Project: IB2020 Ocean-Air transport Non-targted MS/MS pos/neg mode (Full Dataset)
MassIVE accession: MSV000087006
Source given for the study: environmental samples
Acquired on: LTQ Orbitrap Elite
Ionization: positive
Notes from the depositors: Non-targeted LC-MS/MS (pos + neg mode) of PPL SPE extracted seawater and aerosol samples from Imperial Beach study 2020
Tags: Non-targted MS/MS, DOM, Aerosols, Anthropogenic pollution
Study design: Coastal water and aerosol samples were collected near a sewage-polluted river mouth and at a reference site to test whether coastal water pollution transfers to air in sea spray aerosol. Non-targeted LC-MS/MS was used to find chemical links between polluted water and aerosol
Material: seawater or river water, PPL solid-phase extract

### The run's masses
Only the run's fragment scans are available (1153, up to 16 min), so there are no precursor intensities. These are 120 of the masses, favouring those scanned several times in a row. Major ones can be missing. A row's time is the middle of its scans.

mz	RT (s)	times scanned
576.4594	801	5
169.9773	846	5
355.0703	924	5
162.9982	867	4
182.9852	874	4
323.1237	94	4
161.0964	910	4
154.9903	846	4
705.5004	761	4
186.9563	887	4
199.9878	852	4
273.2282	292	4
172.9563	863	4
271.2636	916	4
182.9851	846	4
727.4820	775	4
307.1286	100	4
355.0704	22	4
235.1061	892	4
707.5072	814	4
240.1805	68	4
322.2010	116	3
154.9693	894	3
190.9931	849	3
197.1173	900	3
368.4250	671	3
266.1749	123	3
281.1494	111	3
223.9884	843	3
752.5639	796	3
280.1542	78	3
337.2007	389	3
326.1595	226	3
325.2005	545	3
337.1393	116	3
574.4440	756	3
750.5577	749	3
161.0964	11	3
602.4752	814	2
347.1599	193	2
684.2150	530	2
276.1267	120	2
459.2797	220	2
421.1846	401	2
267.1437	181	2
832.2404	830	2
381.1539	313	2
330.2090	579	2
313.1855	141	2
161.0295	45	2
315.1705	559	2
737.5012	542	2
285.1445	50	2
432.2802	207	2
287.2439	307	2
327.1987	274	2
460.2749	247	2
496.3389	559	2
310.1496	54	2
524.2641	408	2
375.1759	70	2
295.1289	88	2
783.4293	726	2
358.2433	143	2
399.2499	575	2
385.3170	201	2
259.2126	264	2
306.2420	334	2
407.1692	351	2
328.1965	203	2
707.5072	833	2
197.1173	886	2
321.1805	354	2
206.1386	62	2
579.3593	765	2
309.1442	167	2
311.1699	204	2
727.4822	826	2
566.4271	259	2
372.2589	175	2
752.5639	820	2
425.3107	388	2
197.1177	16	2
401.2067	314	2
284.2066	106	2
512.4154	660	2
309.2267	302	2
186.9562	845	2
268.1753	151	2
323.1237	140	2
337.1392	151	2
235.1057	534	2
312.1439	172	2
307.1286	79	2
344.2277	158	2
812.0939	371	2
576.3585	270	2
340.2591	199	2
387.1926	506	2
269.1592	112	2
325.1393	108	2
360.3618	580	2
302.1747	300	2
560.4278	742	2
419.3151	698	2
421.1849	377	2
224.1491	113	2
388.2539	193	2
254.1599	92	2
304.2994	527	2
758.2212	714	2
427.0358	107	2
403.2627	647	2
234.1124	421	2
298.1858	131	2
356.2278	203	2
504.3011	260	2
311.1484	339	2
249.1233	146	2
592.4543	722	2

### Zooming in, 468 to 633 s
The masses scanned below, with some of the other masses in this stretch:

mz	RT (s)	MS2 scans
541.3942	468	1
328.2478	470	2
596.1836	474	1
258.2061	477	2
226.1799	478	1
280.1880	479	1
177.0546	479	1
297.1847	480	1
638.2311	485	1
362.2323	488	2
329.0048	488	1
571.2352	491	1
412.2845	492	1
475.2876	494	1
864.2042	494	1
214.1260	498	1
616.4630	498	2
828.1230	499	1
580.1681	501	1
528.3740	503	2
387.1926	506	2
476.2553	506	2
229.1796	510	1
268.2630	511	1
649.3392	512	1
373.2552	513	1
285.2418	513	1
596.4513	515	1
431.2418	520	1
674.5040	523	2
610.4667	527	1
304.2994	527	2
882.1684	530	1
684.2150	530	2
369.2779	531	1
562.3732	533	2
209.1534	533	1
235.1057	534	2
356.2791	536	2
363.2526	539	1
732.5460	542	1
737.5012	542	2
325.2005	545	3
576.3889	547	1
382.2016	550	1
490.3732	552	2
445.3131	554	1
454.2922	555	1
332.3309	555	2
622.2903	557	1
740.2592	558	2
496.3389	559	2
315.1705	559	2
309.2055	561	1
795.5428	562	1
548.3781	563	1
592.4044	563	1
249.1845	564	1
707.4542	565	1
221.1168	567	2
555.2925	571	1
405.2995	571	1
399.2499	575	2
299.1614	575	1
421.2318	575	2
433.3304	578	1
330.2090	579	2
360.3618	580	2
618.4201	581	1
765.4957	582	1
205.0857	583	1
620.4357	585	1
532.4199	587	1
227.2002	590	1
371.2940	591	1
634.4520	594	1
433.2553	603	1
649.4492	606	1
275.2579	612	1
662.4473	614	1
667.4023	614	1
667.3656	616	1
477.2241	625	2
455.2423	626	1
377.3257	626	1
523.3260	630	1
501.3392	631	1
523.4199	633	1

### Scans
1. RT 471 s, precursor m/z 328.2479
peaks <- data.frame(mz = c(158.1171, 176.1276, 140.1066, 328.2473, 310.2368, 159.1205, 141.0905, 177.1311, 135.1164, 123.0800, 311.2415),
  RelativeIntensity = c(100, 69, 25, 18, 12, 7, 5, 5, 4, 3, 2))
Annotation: Level 2: C18H33NO4 | [M+H]+ | C(C(C)C)C1NC(=O)CCCCCCCC(C)OC(=O)CC1O Regioisomers cannot be ruled out by MS2.
Assigned peaks:
- 328.2473 precursor
- 310.2368 C18H32NO3+ (loss of H2O)
- 176.1276 C8H18NO3+ (loss of C10H16O)
- 158.1171 C8H16NO2+ (loss of C10H18O2)
- 140.1066 C8H14NO+ (loss of C10H20O3)
- 135.1164 C10H15+ (loss of C8H19NO4)
- 123.0800 C8H11O+

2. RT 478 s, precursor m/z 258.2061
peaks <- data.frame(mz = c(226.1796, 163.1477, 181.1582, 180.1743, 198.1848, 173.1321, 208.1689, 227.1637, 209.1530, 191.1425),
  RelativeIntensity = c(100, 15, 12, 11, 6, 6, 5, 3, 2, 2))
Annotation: C14H28NO3+; most likely C14H27NO3 as [M+H]+. No structure assigned.
Ranked candidates for C14H27NO3 [M+H]+:
- COC(=O)CCCCCCCCCCCC(N)=O (in silico) 0.09
- 14-amino-14-oxotetradecanoic acid, NC(=O)CCCCCCCCCCCCC(=O)O (in silico) 0.03
- something else 0.88
Assigned peaks:
- 226.1796 C13H24NO2+ (loss of CH4O)
- 208.1689 C13H22NO+
- 198.1848 C12H24NO+ (loss of C2H4O2)
- 181.1582 C12H21O+ (loss of C2H7NO2)
- 180.1743 C12H22N+ (loss of C2H6O3)
- 173.1321 C13H17+
- 163.1477 C12H19+

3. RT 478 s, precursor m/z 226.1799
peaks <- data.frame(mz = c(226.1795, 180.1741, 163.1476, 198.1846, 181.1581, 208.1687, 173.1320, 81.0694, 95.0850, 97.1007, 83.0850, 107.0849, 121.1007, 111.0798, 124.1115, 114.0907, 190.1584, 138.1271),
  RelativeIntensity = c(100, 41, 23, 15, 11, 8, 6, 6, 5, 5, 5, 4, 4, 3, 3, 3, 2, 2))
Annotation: The ion is C13H24NO2+.
Assigned peaks:
- 226.1795 precursor
- 208.1687 C13H22NO+ (loss of H2O)
- 198.1846 C12H24NO+ (loss of CO)
- 190.1584 C13H20N+ (loss of 2 H2O)
- 181.1581 C12H21O+ (loss of CH3NO)
- 180.1741 C12H22N+ (loss of CH2O2)
- 173.1320 C13H17+ (loss of 2 H2O + NH3)
- 163.1476 C12H19+ (loss of CH5NO2)
- 138.1271 C9H16N+ (loss of C4H8O2)
- 124.1115 C8H14N+ (loss of C5H10O2)
- 121.1007 C9H13+ (loss of C4H11NO2)
- 114.0907 C6H12NO+ (loss of C7H12O)
- 111.0798 C7H11O+ (loss of C6H13NO)
- 107.0849 C8H11+ (loss of C5H13NO2)
- 97.1007 C7H13+ (loss of C6H11NO2)
- 95.0850 C7H11+ (loss of C6H13NO2)
- 83.0850 C6H11+ (loss of C7H13NO2)
- 81.0694 C6H9+ (loss of C7H15NO2)

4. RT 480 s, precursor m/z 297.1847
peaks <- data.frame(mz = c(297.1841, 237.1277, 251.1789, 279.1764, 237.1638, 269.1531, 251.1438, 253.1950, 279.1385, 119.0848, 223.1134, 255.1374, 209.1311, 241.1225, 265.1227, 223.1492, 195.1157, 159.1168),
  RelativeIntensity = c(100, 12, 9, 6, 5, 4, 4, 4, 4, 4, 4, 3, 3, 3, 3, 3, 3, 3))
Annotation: The ion is C20H25O2+.
Assigned peaks:
- 297.1841 precursor
- 269.1531 C18H21O2+ (loss of C2H4)
- 255.1374 C17H19O2+ (loss of C3H6)
- 253.1950 C19H25+ (loss of CO2)
- 251.1789 C19H23+ (loss of CH2O2)
- 237.1638 C18H21+ (loss of C2H4O2)
- 209.1311 C16H17+ (loss of C4H8O2)
- 195.1157 C15H15+ (loss of C5H10O2)
- 159.1168 C12H15+ (loss of C8H10O2)
- 119.0848 C9H11+ (loss of C11H14O2)

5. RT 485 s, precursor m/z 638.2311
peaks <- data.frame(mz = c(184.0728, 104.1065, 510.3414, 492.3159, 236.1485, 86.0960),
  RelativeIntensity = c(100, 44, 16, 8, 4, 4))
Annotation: Formula candidates: C30H37N3NaO11+ 0.28. Fragments with one fitting formula: 104.1065 C5H14NO+. Commonly read as 104.1065 (choline), though other structures fit.

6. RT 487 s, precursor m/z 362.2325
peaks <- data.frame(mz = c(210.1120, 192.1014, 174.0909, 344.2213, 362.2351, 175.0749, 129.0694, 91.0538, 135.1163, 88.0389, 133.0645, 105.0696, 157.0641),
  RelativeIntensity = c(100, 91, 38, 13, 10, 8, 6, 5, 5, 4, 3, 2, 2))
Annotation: C21H32NO4+; most likely C21H31NO4 as [M+H]+. No structure assigned.
Assigned peaks:
- 362.2351 precursor
- 344.2213 C21H30NO3+ (loss of H2O)
- 210.1120 C11H16NO3+ (loss of C10H16O)
- 192.1014 C11H14NO2+ (loss of C10H18O2)
- 175.0749 C11H11O2+ (loss of C10H21NO2)
- 174.0909 C11H12NO+ (loss of C10H20O3)
- 135.1163 C10H15+
- 129.0694 C10H9+
- 91.0538 C7H7+
- 88.0389 C3H6NO2+

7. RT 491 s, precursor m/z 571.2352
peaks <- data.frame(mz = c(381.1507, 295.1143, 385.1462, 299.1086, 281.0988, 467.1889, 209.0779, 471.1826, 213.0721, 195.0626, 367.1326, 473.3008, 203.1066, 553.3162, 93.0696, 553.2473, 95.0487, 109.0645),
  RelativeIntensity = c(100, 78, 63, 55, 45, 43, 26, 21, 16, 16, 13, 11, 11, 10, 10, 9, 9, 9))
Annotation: C25H40NaO13+; most likely C25H40O13 as [M+Na]+. No structure assigned. Likely class: Carboxylic acids and derivatives.
Ranked candidates for C25H40O13 [M+Na]+:
- COC(=O)CC(C)OC(=O)CC(C)OC(=O)CC(C)OC(=O)CC(C)OC(=O)CC(C)OC(=O)CC(C)O (in silico) 0.18
- CCC(O)C(=O)OC(CC)C(=O)OC(CC)C(=O)OC(CC)C(=O)OC(CC)C(=O)OC(CC)C(=O)OC 0.04
- something else 0.78
Assigned peaks:
- 471.1826 C20H32NaO11+ (loss of C5H8O2)
- 467.1889 C23H31O10+
- 385.1462 C16H26NaO9+ (loss of C9H14O4)
- 381.1507 C17H26NaO8+ (loss of C8H14O5)
- 299.1086 C12H20NaO7+
- 295.1143 C13H20NaO6+
- 281.0988 C12H18NaO6+
- 213.0721 C8H14NaO5+
- 209.0779 C9H14NaO4+
- 203.1066 C13H15O2+
- 195.0626 C8H12NaO4+
- 109.0645 C7H9O+
- 95.0487 C6H7O+
- 93.0696 C7H9+

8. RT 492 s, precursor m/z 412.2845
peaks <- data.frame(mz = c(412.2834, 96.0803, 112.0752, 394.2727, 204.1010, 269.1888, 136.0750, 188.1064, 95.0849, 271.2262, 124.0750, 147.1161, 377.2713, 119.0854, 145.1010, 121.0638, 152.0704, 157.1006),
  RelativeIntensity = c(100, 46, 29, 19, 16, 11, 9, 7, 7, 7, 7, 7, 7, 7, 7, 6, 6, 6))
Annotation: The ion is C26H38NO3+.
Assigned peaks:
- 412.2834 precursor
- 394.2727 C26H36NO2+ (loss of H2O)
- 271.2262 C16H31O3+ (loss of C10H7N)
- 269.1888 C19H25O+ (loss of C7H13NO2)
- 204.1010 C12H14NO2+
- 188.1064 C12H14NO+
- 157.1006 C12H13+
- 152.0704 C8H10NO2+
- 147.1161 C11H15+
- 145.1010 C11H13+
- 136.0750 C8H10NO+
- 124.0750 C7H10NO+
- 121.0638 C8H9O+
- 119.0854 C9H11+
- 112.0752 C6H10NO+
- 96.0803 C6H10N+
- 95.0849 C7H11+

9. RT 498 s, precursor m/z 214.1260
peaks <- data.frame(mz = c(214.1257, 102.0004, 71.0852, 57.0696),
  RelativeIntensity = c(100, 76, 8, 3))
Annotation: C11H19NOS, seen as [M+H]+; assigned to Octhilinone, CCCCCCCCn1sccc1=O.
Ranked candidates for C11H19NOS [M+H]+:
- Octhilinone, CCCCCCCCn1sccc1=O 0.97
- something else 0.03
Assigned peaks:
- 214.1257 precursor
- 102.0004 C3H4NOS+ (loss of C8H16)
- 71.0852 C5H11+ from *CCCCC
- 57.0696 C4H9+ from *CCCC

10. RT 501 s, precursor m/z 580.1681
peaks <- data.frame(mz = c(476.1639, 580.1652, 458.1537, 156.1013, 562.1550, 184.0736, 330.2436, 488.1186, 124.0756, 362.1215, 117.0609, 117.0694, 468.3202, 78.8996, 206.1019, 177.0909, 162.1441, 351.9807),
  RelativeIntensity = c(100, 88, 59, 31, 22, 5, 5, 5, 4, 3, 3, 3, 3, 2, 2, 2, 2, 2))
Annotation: Precursor loses H2O to 562.1550. Fragments with one fitting formula: 156.1013 C8H14NO2+.

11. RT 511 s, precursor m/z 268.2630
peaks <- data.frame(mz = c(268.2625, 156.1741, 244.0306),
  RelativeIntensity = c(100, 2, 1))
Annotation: C17H34NO+; most likely C17H33NO as [M+H]+. No structure assigned.
Assigned peaks:
- 268.2625 precursor
- 156.1741 C10H22N+ (loss of C7H12O)

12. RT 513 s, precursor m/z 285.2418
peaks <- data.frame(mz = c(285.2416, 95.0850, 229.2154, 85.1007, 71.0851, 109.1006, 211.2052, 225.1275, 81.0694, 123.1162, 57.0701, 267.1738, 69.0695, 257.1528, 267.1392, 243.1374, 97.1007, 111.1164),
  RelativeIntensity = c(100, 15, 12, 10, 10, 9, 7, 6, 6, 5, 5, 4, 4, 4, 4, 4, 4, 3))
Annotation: The ion is C17H33O3+.
Assigned peaks:
- 285.2416 precursor
- 229.2154 C14H29O2+ (loss of C3H4O)
- 211.2052 C14H27O+ (loss of C3H6O2)
- 123.1162 C9H15+ (loss of C8H18O3)
- 111.1164 C8H15+ (loss of C9H18O3)
- 109.1006 C8H13+ (loss of C9H20O3)
- 97.1007 C7H13+ (loss of C10H20O3)
- 95.0850 C7H11+ (loss of C10H22O3)
- 85.1007 C6H13+
- 81.0694 C6H9+
- 71.0851 C5H11+
- 69.0695 C5H9+
- 57.0701 C4H9+

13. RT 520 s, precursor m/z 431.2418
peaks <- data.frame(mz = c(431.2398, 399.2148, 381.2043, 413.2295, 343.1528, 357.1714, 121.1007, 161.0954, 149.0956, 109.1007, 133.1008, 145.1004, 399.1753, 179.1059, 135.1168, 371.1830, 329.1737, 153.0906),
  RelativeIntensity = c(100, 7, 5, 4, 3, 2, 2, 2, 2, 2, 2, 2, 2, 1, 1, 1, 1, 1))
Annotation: Formula candidates: C25H35O6+ 0.90. Assuming C25H35O6+: fragment formulas: 413.2295 C25H33O5+, 399.2148 C24H31O5+, 381.2043 C24H29O4+, 371.1830 C22H27O5+, 343.1528 C20H23O5+, 329.1737 C20H25O4+, 179.1059 C11H15O2+, 161.0954 C11H13O+, 153.0906 C9H13O2+, 149.0956 C10H13O+, 145.1004 C11H13+, 135.1168 C10H15+, 133.1008 C10H13+, 121.1007 C9H13+, 109.1007 C8H13+. Precursor loses H2O to 413.2295, CH4O to 399.2148.

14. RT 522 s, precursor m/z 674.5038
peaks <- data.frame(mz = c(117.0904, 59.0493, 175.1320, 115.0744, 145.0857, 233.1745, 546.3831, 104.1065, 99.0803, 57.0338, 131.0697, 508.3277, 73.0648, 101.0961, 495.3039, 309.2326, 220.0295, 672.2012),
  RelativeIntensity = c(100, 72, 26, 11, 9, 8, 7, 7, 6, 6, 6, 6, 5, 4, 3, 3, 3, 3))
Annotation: C33H68O12, seen as [M+NH4]+; assigned to PPG (11), CC(O)COC(C)COC(C)COC(C)COC(C)COC(C)COC(C)COC(C)COC(C)COC(C)COC(C)CO. Likely class: Organooxygen compounds.
Ranked candidates for C33H68O12 [M+NH4]+:
- PPG (11), CC(O)COC(C)COC(C)COC(C)COC(C)COC(C)COC(C)COC(C)COC(C)COC(C)COC(C)CO 0.90
- something else 0.10
Assigned peaks:
- 233.1745 C12H25O4+
- 175.1320 C9H19O3+
- 145.0857 C7H13O3+
- 131.0697 C6H11O3+
- 117.0904 C6H13O2+
- 115.0744 C6H11O2+
- 101.0961 C6H13O+
- 99.0803 C6H11O+
- 73.0648 C4H9O+
- 59.0493 C3H7O+
- 57.0338 C3H5O+

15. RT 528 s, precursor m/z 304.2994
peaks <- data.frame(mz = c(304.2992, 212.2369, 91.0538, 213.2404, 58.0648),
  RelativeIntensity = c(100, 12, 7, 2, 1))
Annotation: Benzododecinium, CCCCCCCCCCCC[N+](C)(C)Cc1ccccc1 or a close isomer (C21H38N, [M]+). Likely class: Benzene and substituted derivatives.
Assigned peaks:
- 304.2992 precursor
- 212.2369 C14H30N+ (loss of C7H8)
- 91.0538 C7H7+
- 58.0648 C3H8N+

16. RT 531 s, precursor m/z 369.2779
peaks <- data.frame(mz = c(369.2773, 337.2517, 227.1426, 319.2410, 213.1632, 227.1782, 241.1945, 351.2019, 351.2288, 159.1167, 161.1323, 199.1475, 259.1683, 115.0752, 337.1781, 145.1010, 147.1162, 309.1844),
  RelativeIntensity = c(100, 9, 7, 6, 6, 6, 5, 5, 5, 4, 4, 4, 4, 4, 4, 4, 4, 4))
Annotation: C25H37O2+; most likely C25H40O4 as [M+H-2H2O]+. No structure assigned. Likely class: Steroids and steroid derivatives.
Assigned peaks:
- 369.2773 precursor
- 337.2517 C24H33O+ (loss of CH4O)
- 319.2410 C24H31+
- 259.1683 C17H23O2+ (loss of C8H14)
- 241.1945 C18H25+ (loss of C7H12O2)
- 227.1782 C17H23+ (loss of C8H14O2)
- 227.1426 C16H19O+ (loss of C9H18O)
- 213.1632 C16H21+ (loss of C9H16O2)
- 199.1475 C15H19+ (loss of C10H18O2)
- 161.1323 C12H17+
- 159.1167 C12H15+
- 147.1162 C11H15+
- 145.1010 C11H13+
- 115.0752 C6H11O2+

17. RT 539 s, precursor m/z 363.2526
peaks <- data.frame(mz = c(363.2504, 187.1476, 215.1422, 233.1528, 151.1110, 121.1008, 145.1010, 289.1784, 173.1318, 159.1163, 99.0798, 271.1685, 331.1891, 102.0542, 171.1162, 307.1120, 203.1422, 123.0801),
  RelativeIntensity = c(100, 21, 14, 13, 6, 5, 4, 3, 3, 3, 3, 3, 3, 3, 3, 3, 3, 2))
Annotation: The ion is C22H35O4+.
Assigned peaks:
- 363.2504 precursor
- 289.1784 C18H25O3+ (loss of C4H10O)
- 233.1528 C15H21O2+ (loss of C7H14O2)
- 215.1422 C15H19O+ (loss of C7H16O3)
- 203.1422 C14H19O+ (loss of C8H16O3)
- 187.1476 C14H19+ (loss of C8H16O4)
- 173.1318 C13H17+ (loss of C9H18O4)
- 171.1162 C13H15+ (loss of C9H20O4)
- 159.1163 C12H15+
- 151.1110 C10H15O+
- 145.1010 C11H13+
- 123.0801 C8H11O+
- 121.1008 C9H13+
- 99.0798 C6H11O+

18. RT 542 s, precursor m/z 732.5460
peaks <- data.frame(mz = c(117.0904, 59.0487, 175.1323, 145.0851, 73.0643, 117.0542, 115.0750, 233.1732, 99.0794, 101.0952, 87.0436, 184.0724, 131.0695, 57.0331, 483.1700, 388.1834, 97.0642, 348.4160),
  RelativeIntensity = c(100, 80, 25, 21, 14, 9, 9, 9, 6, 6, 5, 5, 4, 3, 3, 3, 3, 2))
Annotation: C36H74O13, seen as [M+NH4]+; assigned to PPG (12), CC(O)COC(C)COC(C)COC(C)COC(C)COC(C)COC(C)COC(C)COC(C)COC(C)COC(C)COC(C)CO.
Ranked candidates for C36H74O13 [M+NH4]+:
- PPG (12), CC(O)COC(C)COC(C)COC(C)COC(C)COC(C)COC(C)COC(C)COC(C)COC(C)COC(C)COC(C)CO 0.91
- something else 0.09
Assigned peaks:
- 233.1732 C12H25O4+
- 175.1323 C9H19O3+
- 145.0851 C7H13O3+
- 131.0695 C6H11O3+
- 117.0904 C6H13O2+
- 117.0542 C5H9O3+
- 115.0750 C6H11O2+
- 101.0952 C6H13O+
- 99.0794 C6H11O+
- 87.0436 C4H7O2+
- 73.0643 C4H9O+
- 59.0487 C3H7O+

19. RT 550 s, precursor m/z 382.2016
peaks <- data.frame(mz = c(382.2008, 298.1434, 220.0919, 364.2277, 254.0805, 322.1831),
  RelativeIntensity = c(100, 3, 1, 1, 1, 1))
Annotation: C18H33NNaO4S+; most likely C18H33NO4S as [M+Na]+. No structure assigned. This ion alone may not settle the call.
Assigned peaks:
- 382.2008 precursor
- 322.1831 C18H28NO2S+
- 298.1434 C13H25NNaO3S+ (loss of C5H8O)
- 254.0805 C10H17NNaO3S+ (loss of C8H16O)

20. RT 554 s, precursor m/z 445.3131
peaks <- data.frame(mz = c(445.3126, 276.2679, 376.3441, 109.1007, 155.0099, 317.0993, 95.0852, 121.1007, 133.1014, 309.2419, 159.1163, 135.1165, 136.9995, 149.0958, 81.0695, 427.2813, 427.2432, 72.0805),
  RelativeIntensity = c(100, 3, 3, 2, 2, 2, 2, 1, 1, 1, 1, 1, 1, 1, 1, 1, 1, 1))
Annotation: The ion is C22H46NaO7+. This ion alone may not settle the call.
Assigned peaks:
- 445.3126 precursor
- 309.2419 C19H33O3+
- 159.1163 C12H15+
- 149.0958 C10H13O+
- 135.1165 C10H15+
- 133.1014 C10H13+
- 121.1007 C9H13+
- 109.1007 C8H13+
- 95.0852 C7H11+
- 81.0695 C6H9+

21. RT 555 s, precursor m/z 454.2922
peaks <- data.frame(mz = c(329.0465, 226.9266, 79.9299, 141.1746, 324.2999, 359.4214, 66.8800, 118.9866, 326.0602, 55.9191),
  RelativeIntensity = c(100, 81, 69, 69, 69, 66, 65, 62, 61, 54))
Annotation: Tentative composition C21H45NO7P+.

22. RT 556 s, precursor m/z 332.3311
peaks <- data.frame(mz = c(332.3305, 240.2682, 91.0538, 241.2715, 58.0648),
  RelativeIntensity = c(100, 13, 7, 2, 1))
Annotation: Benzyl-dimethyl-tetradecylammonium, CCCCCCCCCCCCCC[N+](C)(C)Cc1ccccc1 or a close isomer (C23H42N, [M]+).
Assigned peaks:
- 332.3305 precursor
- 240.2682 C16H34N+ (loss of C7H8)
- 91.0538 C7H7+
- 58.0648 C3H8N+

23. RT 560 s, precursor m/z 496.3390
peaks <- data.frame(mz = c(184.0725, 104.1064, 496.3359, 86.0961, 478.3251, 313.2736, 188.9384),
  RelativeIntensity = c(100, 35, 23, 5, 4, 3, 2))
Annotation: LPC 16:0, C24H50NO7P, [M+H]+; lysophosphatidylcholine by its class-specific fragments. Branching and the place of the chain on the backbone are not determined.
Assigned peaks:
- 496.3359 precursor
- 184.0725 C5H15NO4P+
- 104.1064 C5H14NO+
- 86.0961 C5H12N+

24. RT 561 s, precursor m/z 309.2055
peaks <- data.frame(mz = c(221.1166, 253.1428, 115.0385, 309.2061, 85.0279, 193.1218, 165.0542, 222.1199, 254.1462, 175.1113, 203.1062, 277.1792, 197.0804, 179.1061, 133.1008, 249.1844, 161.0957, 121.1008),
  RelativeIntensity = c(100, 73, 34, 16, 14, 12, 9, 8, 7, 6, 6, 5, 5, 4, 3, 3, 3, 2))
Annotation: The ion is C18H29O4+.
Assigned peaks:
- 309.2061 precursor
- 277.1792 C17H25O3+ (loss of CH4O)
- 253.1428 C14H21O4+ (loss of C4H8)
- 221.1166 C13H17O3+ (loss of C5H12O)
- 197.0804 C10H13O4+ (loss of C8H16)
- 193.1218 C12H17O2+ (loss of C6H12O2)
- 179.1061 C11H15O2+ (loss of C7H14O2)
- 175.1113 C12H15O+ (loss of C6H14O3)
- 165.0542 C9H9O3+ (loss of C9H20O)
- 115.0385 C5H7O3+ (loss of C13H22O)
- 85.0279 C4H5O2+

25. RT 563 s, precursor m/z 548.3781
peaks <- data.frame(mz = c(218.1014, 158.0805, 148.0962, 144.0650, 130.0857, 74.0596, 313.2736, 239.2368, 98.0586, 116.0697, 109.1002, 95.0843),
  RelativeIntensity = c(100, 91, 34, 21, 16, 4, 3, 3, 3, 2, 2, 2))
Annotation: Formula candidates: C28H54NO9+ 0.71. Assuming C28H54NO9+: peaks explained: 218.1014 C9H16NO5+, 158.0805 C7H12NO3+, 148.0962 C6H14NO3+, 144.0650 C6H10NO3+, 130.0857 C6H12NO2+.

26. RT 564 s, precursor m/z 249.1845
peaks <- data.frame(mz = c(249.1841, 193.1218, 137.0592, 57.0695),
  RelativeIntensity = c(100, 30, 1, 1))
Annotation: The ion is C16H25O2+.
Assigned peaks:
- 249.1841 precursor
- 193.1218 C12H17O2+ (loss of C4H8)

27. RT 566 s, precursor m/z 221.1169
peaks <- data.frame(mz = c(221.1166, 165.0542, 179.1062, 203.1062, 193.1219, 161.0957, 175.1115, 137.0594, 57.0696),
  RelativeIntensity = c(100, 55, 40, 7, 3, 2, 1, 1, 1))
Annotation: The ion is C13H17O3+.
Assigned peaks:
- 221.1166 precursor
- 203.1062 C13H15O2+ (loss of H2O)
- 193.1219 C12H17O2+ (loss of CO)
- 179.1062 C11H15O2+ (loss of C2H2O)
- 165.0542 C9H9O3+ (loss of C4H8)

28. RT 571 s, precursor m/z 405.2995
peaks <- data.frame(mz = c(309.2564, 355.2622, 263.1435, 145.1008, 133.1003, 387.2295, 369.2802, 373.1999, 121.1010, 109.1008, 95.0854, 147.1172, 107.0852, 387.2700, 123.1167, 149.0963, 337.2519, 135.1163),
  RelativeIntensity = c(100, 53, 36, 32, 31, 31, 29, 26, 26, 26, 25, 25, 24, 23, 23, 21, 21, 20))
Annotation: C25H41O4+; most likely C25H40O4 as [M+H]+. No structure assigned.
Ranked candidates for C25H40O4 [M+H]+:
- COC1CCC2(C)C(CCC3C2CC(=O)C2(C)C(C(C)CCC(=O)O)CCC32)C1 0.19
- something else 0.81
Assigned peaks:
- 355.2622 C24H35O2+
- 337.2519 C24H33O+
- 309.2564 C23H33+
- 149.0963 C10H13O+
- 145.1008 C11H13+
- 135.1163 C10H15+
- 133.1003 C10H13+
- 123.1167 C9H15+
- 121.1010 C9H13+
- 109.1008 C8H13+
- 107.0852 C8H11+
- 95.0854 C7H11+

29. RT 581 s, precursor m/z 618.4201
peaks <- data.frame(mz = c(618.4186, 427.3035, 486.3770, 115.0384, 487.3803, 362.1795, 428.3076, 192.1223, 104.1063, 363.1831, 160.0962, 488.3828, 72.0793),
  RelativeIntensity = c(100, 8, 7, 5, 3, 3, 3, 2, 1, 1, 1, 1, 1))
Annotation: Precursor loses C5H8O4 to 486.3770. Fragments with one fitting formula: 160.0962 C7H14NO3+, 115.0384 C5H7O3+, 104.1063 C5H14NO+. Commonly read as 104.1063 (choline), though other structures fit.

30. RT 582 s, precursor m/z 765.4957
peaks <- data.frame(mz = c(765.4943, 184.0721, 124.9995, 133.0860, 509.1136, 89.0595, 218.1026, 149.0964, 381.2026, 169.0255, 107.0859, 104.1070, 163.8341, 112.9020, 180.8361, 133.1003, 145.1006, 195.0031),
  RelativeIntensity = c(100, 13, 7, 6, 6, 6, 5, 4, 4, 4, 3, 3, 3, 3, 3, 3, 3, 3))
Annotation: Fragments with one fitting formula: 145.1006 C11H13+, 133.1003 C10H13+, 104.1070 C5H14NO+, 89.0595 C4H9O2+. Commonly read as 104.1070 (choline), 89.0595 (polyethylene glycol unit), though other structures fit.

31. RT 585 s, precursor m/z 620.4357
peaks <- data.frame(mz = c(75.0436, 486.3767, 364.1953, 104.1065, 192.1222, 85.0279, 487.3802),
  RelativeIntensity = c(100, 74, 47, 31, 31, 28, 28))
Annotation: Tentative composition C32H62NO10+. A better scan would help confirm this.
Assigned peaks:
- 486.3767 C27H52NO6+ (loss of C5H10O4)
- 364.1953 C16H30NO8+
- 192.1222 C8H18NO4+
- 85.0279 C4H5O2+
- 75.0436 C3H7O2+

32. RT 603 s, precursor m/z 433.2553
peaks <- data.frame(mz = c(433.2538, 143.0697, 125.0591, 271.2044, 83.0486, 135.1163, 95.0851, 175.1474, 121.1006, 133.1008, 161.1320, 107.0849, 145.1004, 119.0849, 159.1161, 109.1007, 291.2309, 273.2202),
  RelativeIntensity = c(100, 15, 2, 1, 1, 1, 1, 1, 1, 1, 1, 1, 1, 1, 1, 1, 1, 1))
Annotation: C23H38NaO6+; most likely C23H38O6 as [M+Na]+. No structure assigned. A better scan would help confirm this.
Assigned peaks:
- 433.2538 precursor
- 291.2309 C19H31O2+ (loss of C4H7NaO4)
- 273.2202 C19H29O+ (loss of C4H9NaO5)
- 271.2044 C19H27O+
- 175.1474 C13H19+
- 161.1320 C12H17+
- 159.1161 C12H15+
- 145.1004 C11H13+
- 143.0697 C7H11O3+
- 135.1163 C10H15+
- 133.1008 C10H13+
- 125.0591 C7H9O2+
- 121.1006 C9H13+
- 119.0849 C9H11+
- 109.1007 C8H13+
- 107.0849 C8H11+
- 95.0851 C7H11+
- 83.0486 C5H7O+

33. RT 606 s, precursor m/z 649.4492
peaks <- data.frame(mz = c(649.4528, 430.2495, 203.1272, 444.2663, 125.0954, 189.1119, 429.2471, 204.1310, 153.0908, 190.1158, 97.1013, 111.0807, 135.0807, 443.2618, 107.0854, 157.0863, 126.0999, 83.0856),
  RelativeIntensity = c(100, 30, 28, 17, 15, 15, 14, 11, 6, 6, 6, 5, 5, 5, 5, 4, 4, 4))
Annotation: Fragments with one fitting formula: 153.0908 C9H13O2+, 125.0954 C8H13O+, 107.0854 C8H11+, 97.1013 C7H13+, 83.0856 C6H11+.

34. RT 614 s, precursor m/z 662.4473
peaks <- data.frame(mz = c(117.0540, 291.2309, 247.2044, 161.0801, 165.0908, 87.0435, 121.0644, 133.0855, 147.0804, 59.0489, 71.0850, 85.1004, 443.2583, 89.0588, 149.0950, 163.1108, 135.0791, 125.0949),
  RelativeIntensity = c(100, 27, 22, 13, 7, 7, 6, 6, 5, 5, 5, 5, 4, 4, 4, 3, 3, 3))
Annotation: [M+NH4]+ of C34H60O11; a weak lead is CCCCCCCCCc1ccc(OCCOCCOCCOCCOCCOCCOCCOCCOCC(=O)OC)cc1 or something close to it.
Ranked candidates for C34H60O11 [M+NH4]+:
- CCCCCCCCCc1ccc(OCCOCCOCCOCCOCCOCCOCCOCCOCC(=O)OC)cc1 0.40
- CCCCCCCCCc1ccc(OCCOCCOCCOCCOCCOCCOCCOCCOCCC(=O)O)cc1 0.05
- CCC(C)(C)CC(C)(C)c1ccc(OCCOCCOCCOCCOCCOCCOCCOCCOCC(=O)OC)cc1 (in silico) 0.03
- something else 0.52
Assigned peaks:
- 291.2309 C19H31O2+
- 247.2044 C17H27O+
- 165.0908 C10H13O2+
- 161.0801 C7H13O4+
- 147.0804 C10H11O+
- 133.0855 C6H13O3+
- 121.0644 C8H9O+
- 117.0540 C5H9O3+
- 87.0435 C4H7O2+
- 85.1004 C6H13+
- 71.0850 C5H11+
- 59.0489 C3H7O+

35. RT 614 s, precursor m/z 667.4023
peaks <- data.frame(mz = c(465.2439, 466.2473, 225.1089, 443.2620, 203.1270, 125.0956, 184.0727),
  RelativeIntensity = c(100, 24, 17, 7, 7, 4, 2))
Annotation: Appears at about the same time as scan 34, and together they fit one molecule, C34H60O11, as [M+NH4]+ there and [M+Na]+ here. That would make the ion C34H60NaO11+.
Assigned peaks:
- 465.2439 C23H38NaO8+
- 443.2620 C23H39O8+
- 225.1089 C10H18NaO4+
- 203.1270 C10H19O4+

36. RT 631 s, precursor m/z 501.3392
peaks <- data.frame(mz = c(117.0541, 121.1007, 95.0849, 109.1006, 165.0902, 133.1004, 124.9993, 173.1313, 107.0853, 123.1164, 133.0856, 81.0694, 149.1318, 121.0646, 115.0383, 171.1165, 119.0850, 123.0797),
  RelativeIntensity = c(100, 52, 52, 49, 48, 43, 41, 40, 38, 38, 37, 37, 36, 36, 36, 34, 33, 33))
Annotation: Fragments with one fitting formula: 173.1313 C13H17+, 171.1165 C13H15+, 149.1318 C11H17+, 133.1004 C10H13+, 133.0856 C6H13O3+, 123.1164 C9H15+, 123.0797 C8H11O+, 121.1007 C9H13+, 121.0646 C8H9O+, 119.0850 C9H11+, 117.0541 C5H9O3+, 115.0383 C5H7O3+, 109.1006 C8H13+, 107.0853 C8H11+, 95.0849 C7H11+, 81.0694 C6H9+. Commonly read as 133.0856 (polyethylene glycol unit), though other structures fit.

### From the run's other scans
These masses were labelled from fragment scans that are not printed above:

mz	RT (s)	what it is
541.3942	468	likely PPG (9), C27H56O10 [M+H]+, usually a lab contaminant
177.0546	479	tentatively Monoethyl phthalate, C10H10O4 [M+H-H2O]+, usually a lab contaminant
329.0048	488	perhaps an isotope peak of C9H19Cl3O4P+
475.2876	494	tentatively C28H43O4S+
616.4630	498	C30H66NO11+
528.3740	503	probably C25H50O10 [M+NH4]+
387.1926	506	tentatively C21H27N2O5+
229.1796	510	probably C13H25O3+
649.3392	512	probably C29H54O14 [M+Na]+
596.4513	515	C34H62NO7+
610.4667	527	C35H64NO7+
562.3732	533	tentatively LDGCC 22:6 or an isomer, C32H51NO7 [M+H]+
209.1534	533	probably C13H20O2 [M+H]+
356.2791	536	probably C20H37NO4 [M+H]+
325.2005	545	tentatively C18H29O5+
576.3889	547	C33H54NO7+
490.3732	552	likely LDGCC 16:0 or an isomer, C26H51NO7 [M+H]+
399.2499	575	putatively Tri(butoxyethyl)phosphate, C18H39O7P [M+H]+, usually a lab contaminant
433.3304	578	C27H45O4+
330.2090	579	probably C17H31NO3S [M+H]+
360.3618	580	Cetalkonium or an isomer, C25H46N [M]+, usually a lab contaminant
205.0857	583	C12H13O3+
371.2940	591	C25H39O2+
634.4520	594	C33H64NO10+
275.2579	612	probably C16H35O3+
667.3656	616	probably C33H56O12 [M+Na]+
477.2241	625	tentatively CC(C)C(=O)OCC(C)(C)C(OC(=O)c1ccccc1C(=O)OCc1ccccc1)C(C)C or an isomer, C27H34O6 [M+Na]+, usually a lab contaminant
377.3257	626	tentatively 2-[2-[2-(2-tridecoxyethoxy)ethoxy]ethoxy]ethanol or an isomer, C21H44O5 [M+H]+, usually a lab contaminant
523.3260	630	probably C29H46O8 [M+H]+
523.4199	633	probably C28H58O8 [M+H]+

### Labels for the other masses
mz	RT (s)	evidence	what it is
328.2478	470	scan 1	putatively CC(C)CC1NC(=O)CCCCCCCC(C)OC(=O)CC1O, C18H33NO4 [M+H]+
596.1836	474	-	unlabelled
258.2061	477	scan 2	probably C14H27NO3 [M+H]+
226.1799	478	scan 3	C13H24NO2+
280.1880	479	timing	probably [M+Na]+ of the molecule that gives 258.2061 (C14H27NO3)
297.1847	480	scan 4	C20H25O2+
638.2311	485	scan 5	unlabelled
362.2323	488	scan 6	probably C21H31NO4 [M+H]+
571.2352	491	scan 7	probably C25H40O13 [M+Na]+
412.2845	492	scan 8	C26H38NO3+
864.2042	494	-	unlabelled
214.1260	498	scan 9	Octhilinone, C11H19NOS [M+H]+, usually a lab contaminant
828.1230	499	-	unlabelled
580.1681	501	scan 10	unlabelled
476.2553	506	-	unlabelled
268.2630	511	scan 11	probably C17H33NO [M+H]+
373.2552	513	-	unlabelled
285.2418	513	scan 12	C17H33O3+
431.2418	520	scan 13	unlabelled
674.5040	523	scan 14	PPG (11), C33H68O12 [M+NH4]+, usually a lab contaminant
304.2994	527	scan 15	Benzododecinium or an isomer, C21H38N [M]+, usually a lab contaminant
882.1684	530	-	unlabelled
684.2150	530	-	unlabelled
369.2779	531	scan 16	probably C25H40O4 [M+H-2H2O]+
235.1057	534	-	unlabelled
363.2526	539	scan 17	C22H35O4+
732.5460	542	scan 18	PPG (12), C36H74O13 [M+NH4]+, usually a lab contaminant
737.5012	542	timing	probably [M+Na]+ of the molecule that gives 732.5460 (PPG (12)), usually a lab contaminant
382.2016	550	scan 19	probably C18H33NO4S [M+Na]+
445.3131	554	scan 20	probably C22H46NaO7+
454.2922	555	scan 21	tentatively C21H45NO7P+
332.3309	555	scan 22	Benzyl-dimethyl-tetradecylammonium or an isomer, C23H42N [M]+, usually a lab contaminant
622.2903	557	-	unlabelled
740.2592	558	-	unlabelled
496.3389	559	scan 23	LPC 16:0, C24H50NO7P [M+H]+
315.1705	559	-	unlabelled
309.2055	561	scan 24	C18H29O4+
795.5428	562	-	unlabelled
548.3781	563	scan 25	unlabelled
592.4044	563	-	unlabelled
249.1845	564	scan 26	C16H25O2+
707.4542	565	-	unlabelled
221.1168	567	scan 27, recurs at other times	C13H17O3+ (perhaps background, or a peak's tail)
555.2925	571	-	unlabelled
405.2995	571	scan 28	probably C25H40O4 [M+H]+
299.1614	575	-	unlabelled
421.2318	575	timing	probably [M+Na]+ of the molecule that gives 399.2499 (putatively Tri(butoxyethyl)phosphate), usually a lab contaminant
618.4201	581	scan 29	unlabelled
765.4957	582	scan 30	unlabelled
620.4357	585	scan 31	tentatively C32H62NO10+
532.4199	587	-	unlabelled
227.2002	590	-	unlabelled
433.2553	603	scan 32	probably C23H38O6 [M+Na]+
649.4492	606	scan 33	unlabelled
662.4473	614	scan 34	tentatively CCCCCCCCCc1ccc(OCCOCCOCCOCCOCCOCCOCCOCCOCC(=O)OC)cc1 or an isomer, C34H60O11 [M+NH4]+, usually a lab contaminant
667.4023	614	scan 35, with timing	probably [M+Na]+ of the molecule that gives 662.4473 (C34H60O11), usually a lab contaminant
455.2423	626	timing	probably [M+H]+ of the molecule that gives 477.2241 (C27H34O6), usually a lab contaminant
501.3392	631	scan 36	unlabelled

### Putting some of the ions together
- At 477 s, 2 masses probably come from one molecule, C14H27NO3: 258.2061 [M+H]+ and 280.1880 [M+Na]+.
- At 542 s, 2 masses probably come from one molecule, PPG (12) (C36H74O13), usually a lab contaminant: 732.5460 [M+NH4]+ and 737.5012 [M+Na]+.
- At 575 s, 2 masses probably come from one molecule, putatively Tri(butoxyethyl)phosphate (C18H39O7P), usually a lab contaminant: 399.2499 [M+H]+ and 421.2318 [M+Na]+.
- At 614 s, 2 masses probably come from one molecule, tentatively CCCCCCCCCc1ccc(OCCOCCOCCOCCOCCOCCOCCOCCOCC(=O)OC)cc1 or an isomer (C34H60O11), usually a lab contaminant: 662.4473 [M+NH4]+ and 667.4023 [M+Na]+.
- At 625 s, 2 masses probably come from one molecule, tentatively CC(C)C(=O)OCC(C)(C)C(OC(=O)c1ccccc1C(=O)OCc1ccccc1)C(C)C or an isomer (C27H34O6), usually a lab contaminant: 477.2241 [M+Na]+ and 455.2423 [M+H]+.